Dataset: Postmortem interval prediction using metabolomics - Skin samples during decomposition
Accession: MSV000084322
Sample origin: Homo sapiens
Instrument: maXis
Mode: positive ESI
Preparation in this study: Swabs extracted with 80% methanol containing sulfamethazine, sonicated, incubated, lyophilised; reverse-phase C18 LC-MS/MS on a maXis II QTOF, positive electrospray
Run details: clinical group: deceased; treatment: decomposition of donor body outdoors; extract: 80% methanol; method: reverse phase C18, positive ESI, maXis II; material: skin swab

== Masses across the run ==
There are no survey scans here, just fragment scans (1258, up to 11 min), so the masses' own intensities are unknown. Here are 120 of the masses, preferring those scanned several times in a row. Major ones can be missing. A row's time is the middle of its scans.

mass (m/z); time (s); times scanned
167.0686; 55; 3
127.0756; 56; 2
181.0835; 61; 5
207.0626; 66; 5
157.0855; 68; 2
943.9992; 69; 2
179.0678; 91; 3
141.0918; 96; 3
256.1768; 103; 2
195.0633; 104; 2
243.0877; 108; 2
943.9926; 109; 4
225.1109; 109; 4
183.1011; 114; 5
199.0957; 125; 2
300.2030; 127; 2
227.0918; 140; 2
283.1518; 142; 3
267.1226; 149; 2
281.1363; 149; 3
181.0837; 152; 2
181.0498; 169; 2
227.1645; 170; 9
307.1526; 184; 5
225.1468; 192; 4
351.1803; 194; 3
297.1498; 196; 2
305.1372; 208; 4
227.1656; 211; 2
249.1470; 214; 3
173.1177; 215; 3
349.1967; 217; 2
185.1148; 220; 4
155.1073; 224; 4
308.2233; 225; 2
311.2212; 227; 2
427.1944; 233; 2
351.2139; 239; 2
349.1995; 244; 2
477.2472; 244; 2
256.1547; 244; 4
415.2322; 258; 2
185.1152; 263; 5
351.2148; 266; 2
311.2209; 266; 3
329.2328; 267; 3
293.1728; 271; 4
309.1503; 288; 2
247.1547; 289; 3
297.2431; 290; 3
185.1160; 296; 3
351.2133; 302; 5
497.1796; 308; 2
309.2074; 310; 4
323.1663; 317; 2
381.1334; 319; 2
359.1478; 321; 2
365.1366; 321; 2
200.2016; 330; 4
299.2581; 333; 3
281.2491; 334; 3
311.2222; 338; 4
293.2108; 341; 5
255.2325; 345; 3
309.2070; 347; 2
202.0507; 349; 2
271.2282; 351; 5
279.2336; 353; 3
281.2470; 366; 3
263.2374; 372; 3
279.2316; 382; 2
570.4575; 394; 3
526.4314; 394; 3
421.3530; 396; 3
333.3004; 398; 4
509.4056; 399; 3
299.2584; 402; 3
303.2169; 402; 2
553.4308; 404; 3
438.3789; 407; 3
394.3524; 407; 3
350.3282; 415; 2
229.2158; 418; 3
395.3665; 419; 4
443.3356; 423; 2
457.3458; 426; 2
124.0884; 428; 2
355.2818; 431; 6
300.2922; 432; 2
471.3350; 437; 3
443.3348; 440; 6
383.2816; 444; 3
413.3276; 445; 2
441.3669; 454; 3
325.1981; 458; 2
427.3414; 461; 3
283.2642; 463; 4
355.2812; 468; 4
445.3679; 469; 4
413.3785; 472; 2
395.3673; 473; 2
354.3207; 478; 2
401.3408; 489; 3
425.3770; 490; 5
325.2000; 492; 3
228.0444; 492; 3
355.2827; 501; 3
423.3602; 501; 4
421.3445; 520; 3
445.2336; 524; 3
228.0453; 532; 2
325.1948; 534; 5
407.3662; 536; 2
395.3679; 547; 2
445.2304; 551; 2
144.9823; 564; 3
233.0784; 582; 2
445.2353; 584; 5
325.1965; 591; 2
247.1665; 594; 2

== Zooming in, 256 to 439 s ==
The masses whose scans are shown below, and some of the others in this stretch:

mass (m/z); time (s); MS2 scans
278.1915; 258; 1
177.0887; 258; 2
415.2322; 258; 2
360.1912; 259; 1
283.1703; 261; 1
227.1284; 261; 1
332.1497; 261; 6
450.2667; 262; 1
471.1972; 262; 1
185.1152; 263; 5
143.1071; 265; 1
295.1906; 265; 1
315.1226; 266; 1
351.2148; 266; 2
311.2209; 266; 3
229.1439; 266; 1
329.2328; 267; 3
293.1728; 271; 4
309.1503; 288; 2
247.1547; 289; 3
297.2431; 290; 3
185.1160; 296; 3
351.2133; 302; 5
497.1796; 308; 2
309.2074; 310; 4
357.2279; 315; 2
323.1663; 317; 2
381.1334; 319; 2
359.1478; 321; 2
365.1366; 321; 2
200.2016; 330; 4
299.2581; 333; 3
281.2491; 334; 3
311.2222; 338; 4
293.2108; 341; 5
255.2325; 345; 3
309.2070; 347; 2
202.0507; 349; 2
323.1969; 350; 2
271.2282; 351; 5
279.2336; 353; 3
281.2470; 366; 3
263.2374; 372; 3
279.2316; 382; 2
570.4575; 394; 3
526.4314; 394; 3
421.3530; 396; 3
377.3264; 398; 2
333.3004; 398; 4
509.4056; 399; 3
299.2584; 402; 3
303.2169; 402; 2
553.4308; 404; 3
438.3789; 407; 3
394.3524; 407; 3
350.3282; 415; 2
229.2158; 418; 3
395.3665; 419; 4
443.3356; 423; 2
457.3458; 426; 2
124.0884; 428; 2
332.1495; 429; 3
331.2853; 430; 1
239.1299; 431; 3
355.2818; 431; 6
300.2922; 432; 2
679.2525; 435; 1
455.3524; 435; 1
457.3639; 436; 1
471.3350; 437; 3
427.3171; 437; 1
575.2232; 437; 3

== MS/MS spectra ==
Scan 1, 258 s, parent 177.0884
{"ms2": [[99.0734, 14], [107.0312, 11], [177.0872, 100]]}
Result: Best ion formula, uncertain: C9H14NaO2+. This scan alone may not settle the call.

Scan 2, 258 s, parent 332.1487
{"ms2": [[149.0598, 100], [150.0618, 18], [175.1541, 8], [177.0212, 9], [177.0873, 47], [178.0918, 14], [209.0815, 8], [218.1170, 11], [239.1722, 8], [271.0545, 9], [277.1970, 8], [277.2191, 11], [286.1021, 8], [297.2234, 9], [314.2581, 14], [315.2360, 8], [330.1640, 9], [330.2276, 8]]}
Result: Best ion formula, uncertain: C18H22NO5+.
Annotated peaks: 149.0598 C9H9O2+; 209.0815 C11H13O4+; 218.1170 C13H16NO2+

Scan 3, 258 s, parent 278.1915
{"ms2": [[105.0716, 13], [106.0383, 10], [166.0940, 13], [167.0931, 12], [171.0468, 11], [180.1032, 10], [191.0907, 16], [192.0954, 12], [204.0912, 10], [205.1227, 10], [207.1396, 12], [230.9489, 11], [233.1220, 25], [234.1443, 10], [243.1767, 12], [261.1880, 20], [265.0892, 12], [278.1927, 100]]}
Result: Best ion formula, uncertain: C20H24N+. This scan alone may not settle the call.

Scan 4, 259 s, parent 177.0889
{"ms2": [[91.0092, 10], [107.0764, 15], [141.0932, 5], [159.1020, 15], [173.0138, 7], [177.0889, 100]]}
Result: Best ion formula, uncertain: C9H14NaO2+. This scan alone may not settle the call.

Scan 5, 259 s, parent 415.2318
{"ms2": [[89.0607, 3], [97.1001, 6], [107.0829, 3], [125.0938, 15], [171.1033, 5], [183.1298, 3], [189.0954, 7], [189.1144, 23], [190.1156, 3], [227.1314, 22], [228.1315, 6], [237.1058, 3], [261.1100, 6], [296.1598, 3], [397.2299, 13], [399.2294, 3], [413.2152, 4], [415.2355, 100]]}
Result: Ion formula C21H35O8+; adduct and structure open. This ion alone may not settle the call.

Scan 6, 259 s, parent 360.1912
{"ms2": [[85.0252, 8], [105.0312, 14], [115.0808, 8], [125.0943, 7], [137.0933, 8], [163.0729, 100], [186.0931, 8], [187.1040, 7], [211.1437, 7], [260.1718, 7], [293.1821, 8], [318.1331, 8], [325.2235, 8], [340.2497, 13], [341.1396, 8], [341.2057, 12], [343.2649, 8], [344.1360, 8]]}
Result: Best ion formula, uncertain: C19H26N3O4+. This spectrum alone may not be enough to confirm it.
Structure candidates for C19H25N3O4 [M+H]+, most likely first: Phe-Pro-Pro, NC(Cc1ccccc1)C(=O)N1CCCC1C(=O)N1CCCC1C(=O)O (0.41); not listed (0.59)
Annotated peaks: 105.0312 C2H5N2O3+; 137.0933 C4H13N2O3+; 163.0729 C5H11N2O4+; 186.0931 C12H12NO+; 211.1437 C11H19N2O2+

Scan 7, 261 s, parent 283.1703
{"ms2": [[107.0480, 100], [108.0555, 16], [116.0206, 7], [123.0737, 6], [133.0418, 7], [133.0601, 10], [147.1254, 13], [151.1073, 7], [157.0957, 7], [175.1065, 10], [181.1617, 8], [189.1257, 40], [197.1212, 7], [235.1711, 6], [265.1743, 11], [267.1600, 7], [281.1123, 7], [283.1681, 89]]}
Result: Best ion formula, uncertain: C19H23O2+.
Annotated peaks: 107.0480 C7H7O+; 189.1257 C13H17O+ (loss of C6H6O); 283.1681 C19H23O2+ (precursor)

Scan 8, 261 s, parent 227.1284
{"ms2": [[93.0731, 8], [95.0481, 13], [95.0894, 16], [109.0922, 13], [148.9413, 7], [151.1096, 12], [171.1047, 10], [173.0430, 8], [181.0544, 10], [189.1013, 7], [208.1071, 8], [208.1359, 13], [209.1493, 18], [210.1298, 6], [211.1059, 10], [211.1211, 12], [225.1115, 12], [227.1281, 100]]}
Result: Best ion formula, uncertain: C12H19O4+. This scan alone may not settle the call.

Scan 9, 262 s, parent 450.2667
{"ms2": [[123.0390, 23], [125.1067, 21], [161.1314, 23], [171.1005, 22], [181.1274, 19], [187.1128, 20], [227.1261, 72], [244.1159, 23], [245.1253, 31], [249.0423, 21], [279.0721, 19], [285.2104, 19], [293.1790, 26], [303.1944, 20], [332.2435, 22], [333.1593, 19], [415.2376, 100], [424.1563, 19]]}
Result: Ion formula C21H40NO9+; adduct and structure open. This scan alone may not settle the call.
Annotated peaks: 161.1314 C12H17+; 171.1005 C9H15O3+; 187.1128 C13H15O+; 227.1261 C12H19O4+; 244.1159 C11H18NO5+; 279.0721 C10H15O9+; 303.1944 C19H27O3+; 332.2435 C17H34NO5+

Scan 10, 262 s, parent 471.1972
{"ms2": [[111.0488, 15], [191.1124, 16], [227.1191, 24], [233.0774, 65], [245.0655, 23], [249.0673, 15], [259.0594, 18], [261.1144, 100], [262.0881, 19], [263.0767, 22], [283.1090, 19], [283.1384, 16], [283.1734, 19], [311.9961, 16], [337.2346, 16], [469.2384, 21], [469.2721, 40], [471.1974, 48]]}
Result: C24H32NaO8+; most likely C24H32O8 as [M+Na]+. No structure assigned. This scan alone may not settle the call.
Annotated peaks: 233.0774 C11H14NaO4+; 261.1144 C15H17O4+; 283.1090 C21H15O+; 283.1384 C11H23O8+; 283.1734 C12H27O7+; 471.1974 C24H32NaO8+ (precursor)

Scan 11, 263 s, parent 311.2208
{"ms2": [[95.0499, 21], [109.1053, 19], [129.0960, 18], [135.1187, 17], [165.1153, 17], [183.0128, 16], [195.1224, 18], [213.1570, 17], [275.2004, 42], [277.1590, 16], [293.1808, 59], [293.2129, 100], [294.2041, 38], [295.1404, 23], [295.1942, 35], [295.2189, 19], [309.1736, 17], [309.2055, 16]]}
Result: Precursor loses H2O to 293.2129, 2 H2O to 275.2004. By mass alone: 135.1187 C10H15+.

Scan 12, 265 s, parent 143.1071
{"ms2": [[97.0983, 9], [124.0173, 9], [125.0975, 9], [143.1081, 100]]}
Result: C8H15O2+; most likely C8H14O2 as [M+H]+. No structure assigned.

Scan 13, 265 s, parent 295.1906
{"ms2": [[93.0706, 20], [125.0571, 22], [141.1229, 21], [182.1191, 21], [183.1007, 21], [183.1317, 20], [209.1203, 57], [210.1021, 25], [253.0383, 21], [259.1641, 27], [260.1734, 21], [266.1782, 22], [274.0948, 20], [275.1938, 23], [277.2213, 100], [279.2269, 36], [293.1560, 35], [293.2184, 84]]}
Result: By mass alone: 93.0706 C7H9+.

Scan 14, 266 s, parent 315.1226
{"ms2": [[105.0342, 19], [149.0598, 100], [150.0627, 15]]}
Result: Likely Diethylene glycol dibenzoate, O=C(OCCOCCOC(=O)c1ccccc1)c1ccccc1 (C18H18O5, [M+H]+). This scan alone may not settle the call.
Structure candidates for C18H18O5 [M+H]+, most likely first: Diethylene glycol dibenzoate, O=C(OCCOCCOC(=O)c1ccccc1)c1ccccc1 (0.86); not listed (0.14)
Annotated peaks: 105.0342 C7H5O+ benzoyl; 149.0598 C9H9O2+

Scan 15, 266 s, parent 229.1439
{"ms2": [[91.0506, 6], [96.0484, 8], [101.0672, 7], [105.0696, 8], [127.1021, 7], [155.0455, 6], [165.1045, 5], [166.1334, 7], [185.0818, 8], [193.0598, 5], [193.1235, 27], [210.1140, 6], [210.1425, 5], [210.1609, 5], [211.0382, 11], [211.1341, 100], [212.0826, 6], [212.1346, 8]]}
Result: C12H21O4+; most likely C12H20O4 as [M+H]+. No structure assigned. This scan alone may not settle the call.
Annotated peaks: 105.0696 C8H9+; 185.0818 C9H13O4+ (loss of C3H8); 193.1235 C12H17O2+ (loss of 2 H2O); 211.1341 C12H19O3+ (loss of H2O)

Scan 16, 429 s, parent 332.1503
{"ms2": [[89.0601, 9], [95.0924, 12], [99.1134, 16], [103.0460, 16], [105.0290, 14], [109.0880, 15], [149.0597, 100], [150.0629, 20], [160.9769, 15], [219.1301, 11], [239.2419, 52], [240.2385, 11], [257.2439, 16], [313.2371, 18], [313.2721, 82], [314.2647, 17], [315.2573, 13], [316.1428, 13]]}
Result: Ion formula C18H22NO5+; adduct and structure open. This scan alone may not settle the call. Some main peaks are unassigned, so the spectrum may be mixed.

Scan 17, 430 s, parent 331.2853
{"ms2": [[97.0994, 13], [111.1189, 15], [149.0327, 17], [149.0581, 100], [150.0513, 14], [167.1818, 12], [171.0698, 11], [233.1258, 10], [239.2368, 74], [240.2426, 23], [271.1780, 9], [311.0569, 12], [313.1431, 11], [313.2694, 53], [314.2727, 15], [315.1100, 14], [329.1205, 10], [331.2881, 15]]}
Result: Ion formula C19H39O4+; adduct and structure open. This scan alone may not settle the call. Some main peaks are unassigned, so the spectrum may be mixed.

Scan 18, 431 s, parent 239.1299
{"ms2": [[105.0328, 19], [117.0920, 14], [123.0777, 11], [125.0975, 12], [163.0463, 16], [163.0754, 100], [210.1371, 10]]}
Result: C13H19O4+; most likely C13H18O4 as [M+H]+. No structure assigned. Likely class: Benzene and substituted derivatives.
Structure candidates for C13H18O4 [M+H]+, most likely first: 3-(3-hydroxypropoxy)propyl benzoate, O=C(OCCCOCCCO)c1ccccc1 (0.17); 1-(2-hydroxypropoxy)propan-2-yl benzoate, CC(O)COCC(C)OC(=O)c1ccccc1 (0.09); 1-(1-hydroxypropan-2-yloxy)propan-2-yl benzoate, CC(CO)OCC(C)OC(=O)c1ccccc1 (0.07); 2-(2-hydroxypropoxy)propyl benzoate, CC(O)COC(C)COC(=O)c1ccccc1 (0.06); not listed (0.61)
Annotated peaks: 105.0328 C7H5O+; 117.0920 C6H13O2+; 125.0975 C8H13O+; 163.0754 C10H11O2+ (loss of C3H8O2)

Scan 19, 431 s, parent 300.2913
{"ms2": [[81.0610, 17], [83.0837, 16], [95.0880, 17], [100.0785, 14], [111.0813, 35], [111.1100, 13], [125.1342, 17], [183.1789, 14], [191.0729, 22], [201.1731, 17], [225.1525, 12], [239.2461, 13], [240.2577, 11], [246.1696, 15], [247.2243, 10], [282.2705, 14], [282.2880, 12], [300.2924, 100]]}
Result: Best ion formula, uncertain: C18H38NO2+. This scan alone may not settle the call.

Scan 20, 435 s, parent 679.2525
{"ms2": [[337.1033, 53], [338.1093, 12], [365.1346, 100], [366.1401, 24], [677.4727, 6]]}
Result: Ranked ion formulas (unconfirmed): C40H39O10+ 0.25; C33H43O15+ 0.13.

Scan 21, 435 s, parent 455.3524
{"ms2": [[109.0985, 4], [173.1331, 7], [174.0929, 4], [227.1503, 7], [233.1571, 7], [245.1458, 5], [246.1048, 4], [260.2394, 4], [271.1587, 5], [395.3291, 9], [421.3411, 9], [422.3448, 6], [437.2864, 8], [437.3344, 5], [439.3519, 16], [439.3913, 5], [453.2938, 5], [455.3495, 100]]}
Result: Best ion formula, uncertain: C30H47O3+.

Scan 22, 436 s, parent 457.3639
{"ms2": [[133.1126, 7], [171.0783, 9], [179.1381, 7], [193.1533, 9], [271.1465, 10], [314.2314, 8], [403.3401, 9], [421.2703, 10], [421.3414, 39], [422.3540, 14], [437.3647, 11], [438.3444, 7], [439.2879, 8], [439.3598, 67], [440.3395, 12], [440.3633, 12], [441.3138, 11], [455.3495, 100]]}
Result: Best ion formula, uncertain: C30H49O3+.

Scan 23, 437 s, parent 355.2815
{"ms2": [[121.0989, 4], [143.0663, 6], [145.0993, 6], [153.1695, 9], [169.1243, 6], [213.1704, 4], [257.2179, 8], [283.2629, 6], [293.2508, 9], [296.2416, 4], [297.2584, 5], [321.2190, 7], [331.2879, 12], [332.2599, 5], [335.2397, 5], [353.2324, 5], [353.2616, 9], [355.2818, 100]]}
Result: Best ion formula, uncertain: C21H39O4+. This scan alone may not settle the call.

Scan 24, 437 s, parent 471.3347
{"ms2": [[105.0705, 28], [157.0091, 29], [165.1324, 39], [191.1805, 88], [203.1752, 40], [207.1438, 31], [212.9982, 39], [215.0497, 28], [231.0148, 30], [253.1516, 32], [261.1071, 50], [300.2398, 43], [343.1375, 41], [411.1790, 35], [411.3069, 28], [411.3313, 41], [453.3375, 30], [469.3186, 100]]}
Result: By mass alone: 105.0705 C8H9+.

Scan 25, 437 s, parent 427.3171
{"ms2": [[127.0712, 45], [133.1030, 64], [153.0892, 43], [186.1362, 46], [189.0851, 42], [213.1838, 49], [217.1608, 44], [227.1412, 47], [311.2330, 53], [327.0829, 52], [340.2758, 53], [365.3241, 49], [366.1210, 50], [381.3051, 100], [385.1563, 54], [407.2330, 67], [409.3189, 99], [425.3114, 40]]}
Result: Best ion formula, uncertain: C28H43O3+. This scan alone may not settle the call.

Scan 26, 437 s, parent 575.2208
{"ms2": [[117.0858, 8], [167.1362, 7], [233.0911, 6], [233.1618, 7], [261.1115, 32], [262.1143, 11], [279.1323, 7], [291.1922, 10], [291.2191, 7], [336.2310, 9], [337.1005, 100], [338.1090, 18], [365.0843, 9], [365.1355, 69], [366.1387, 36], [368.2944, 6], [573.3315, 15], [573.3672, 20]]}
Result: Best ion formula, uncertain: C31H36NaO9+. This scan alone may not settle the call.

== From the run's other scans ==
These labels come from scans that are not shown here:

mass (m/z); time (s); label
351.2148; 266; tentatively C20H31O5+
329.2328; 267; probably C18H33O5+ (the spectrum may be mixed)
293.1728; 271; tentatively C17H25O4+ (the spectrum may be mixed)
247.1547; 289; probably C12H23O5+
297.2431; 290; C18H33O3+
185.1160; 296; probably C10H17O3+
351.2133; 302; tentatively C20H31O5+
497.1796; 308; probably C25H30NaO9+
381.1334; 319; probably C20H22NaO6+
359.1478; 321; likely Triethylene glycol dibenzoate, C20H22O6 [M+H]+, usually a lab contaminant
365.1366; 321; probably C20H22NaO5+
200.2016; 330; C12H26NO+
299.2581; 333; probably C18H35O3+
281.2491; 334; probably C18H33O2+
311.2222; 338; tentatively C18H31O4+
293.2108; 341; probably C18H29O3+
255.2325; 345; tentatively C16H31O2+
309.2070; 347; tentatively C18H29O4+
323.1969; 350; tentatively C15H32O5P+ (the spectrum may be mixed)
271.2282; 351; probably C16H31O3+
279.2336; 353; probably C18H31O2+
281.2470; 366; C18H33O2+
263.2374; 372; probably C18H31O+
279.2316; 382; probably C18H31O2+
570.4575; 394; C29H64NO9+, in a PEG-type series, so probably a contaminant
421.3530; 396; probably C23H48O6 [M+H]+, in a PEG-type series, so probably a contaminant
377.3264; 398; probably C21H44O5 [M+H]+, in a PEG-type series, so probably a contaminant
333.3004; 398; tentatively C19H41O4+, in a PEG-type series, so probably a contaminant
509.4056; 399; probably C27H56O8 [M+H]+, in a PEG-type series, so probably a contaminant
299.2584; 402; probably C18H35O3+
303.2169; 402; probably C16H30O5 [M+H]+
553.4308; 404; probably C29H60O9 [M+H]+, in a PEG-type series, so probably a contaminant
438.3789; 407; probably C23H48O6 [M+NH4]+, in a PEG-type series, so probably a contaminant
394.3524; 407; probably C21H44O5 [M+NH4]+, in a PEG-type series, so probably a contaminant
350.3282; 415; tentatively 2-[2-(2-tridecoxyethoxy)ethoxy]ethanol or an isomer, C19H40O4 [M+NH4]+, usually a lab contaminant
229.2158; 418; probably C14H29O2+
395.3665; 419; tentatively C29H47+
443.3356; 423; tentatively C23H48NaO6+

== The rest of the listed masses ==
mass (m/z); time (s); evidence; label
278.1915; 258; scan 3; tentatively C20H24N+
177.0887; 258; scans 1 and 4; tentatively C9H14NaO2+
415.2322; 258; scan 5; probably C21H35O8+
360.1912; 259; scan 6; tentatively C19H26N3O4+
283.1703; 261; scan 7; tentatively C19H23O2+
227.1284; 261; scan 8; tentatively C12H19O4+
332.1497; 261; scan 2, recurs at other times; tentatively C18H22NO5+ (perhaps background, or a peak's tail)
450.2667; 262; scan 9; probably C21H40NO9+
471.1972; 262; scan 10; probably C24H32O8 [M+Na]+
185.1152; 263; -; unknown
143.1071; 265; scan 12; probably C8H14O2 [M+H]+
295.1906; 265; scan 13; unknown
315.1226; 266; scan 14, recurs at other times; likely Diethylene glycol dibenzoate, C18H18O5 [M+H]+, usually a lab contaminant (perhaps background, or a peak's tail)
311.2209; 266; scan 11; unknown
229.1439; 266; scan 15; probably C12H20O4 [M+H]+
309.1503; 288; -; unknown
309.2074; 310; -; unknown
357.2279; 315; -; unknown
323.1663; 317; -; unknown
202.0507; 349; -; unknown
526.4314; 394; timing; probably [M+NH4]+ of the molecule that gives 509.4056 (C27H56O8), in a PEG-type series, so probably a contaminant
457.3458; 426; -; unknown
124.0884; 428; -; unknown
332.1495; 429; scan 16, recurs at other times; probably C18H22NO5+ (the spectrum may be mixed) (perhaps background, or a peak's tail)
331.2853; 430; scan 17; probably C19H39O4+ (the spectrum may be mixed)
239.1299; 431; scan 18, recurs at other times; probably C13H18O4 [M+H]+ (perhaps background, or a peak's tail)
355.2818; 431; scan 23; tentatively C21H39O4+
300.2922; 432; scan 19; tentatively C18H38NO2+
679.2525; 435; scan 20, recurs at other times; unknown (perhaps background, or a peak's tail)
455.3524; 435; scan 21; tentatively C30H47O3+
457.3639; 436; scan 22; tentatively C30H49O3+
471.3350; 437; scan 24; unknown
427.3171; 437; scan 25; tentatively C28H43O3+
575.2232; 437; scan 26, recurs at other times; tentatively C31H36NaO9+ (perhaps background, or a peak's tail)

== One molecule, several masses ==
- At 399 s, 2 masses probably come from one molecule, C27H56O8, in a PEG-type series, so probably a contaminant: 509.4056 [M+H]+ and 526.4314 [M+NH4]+.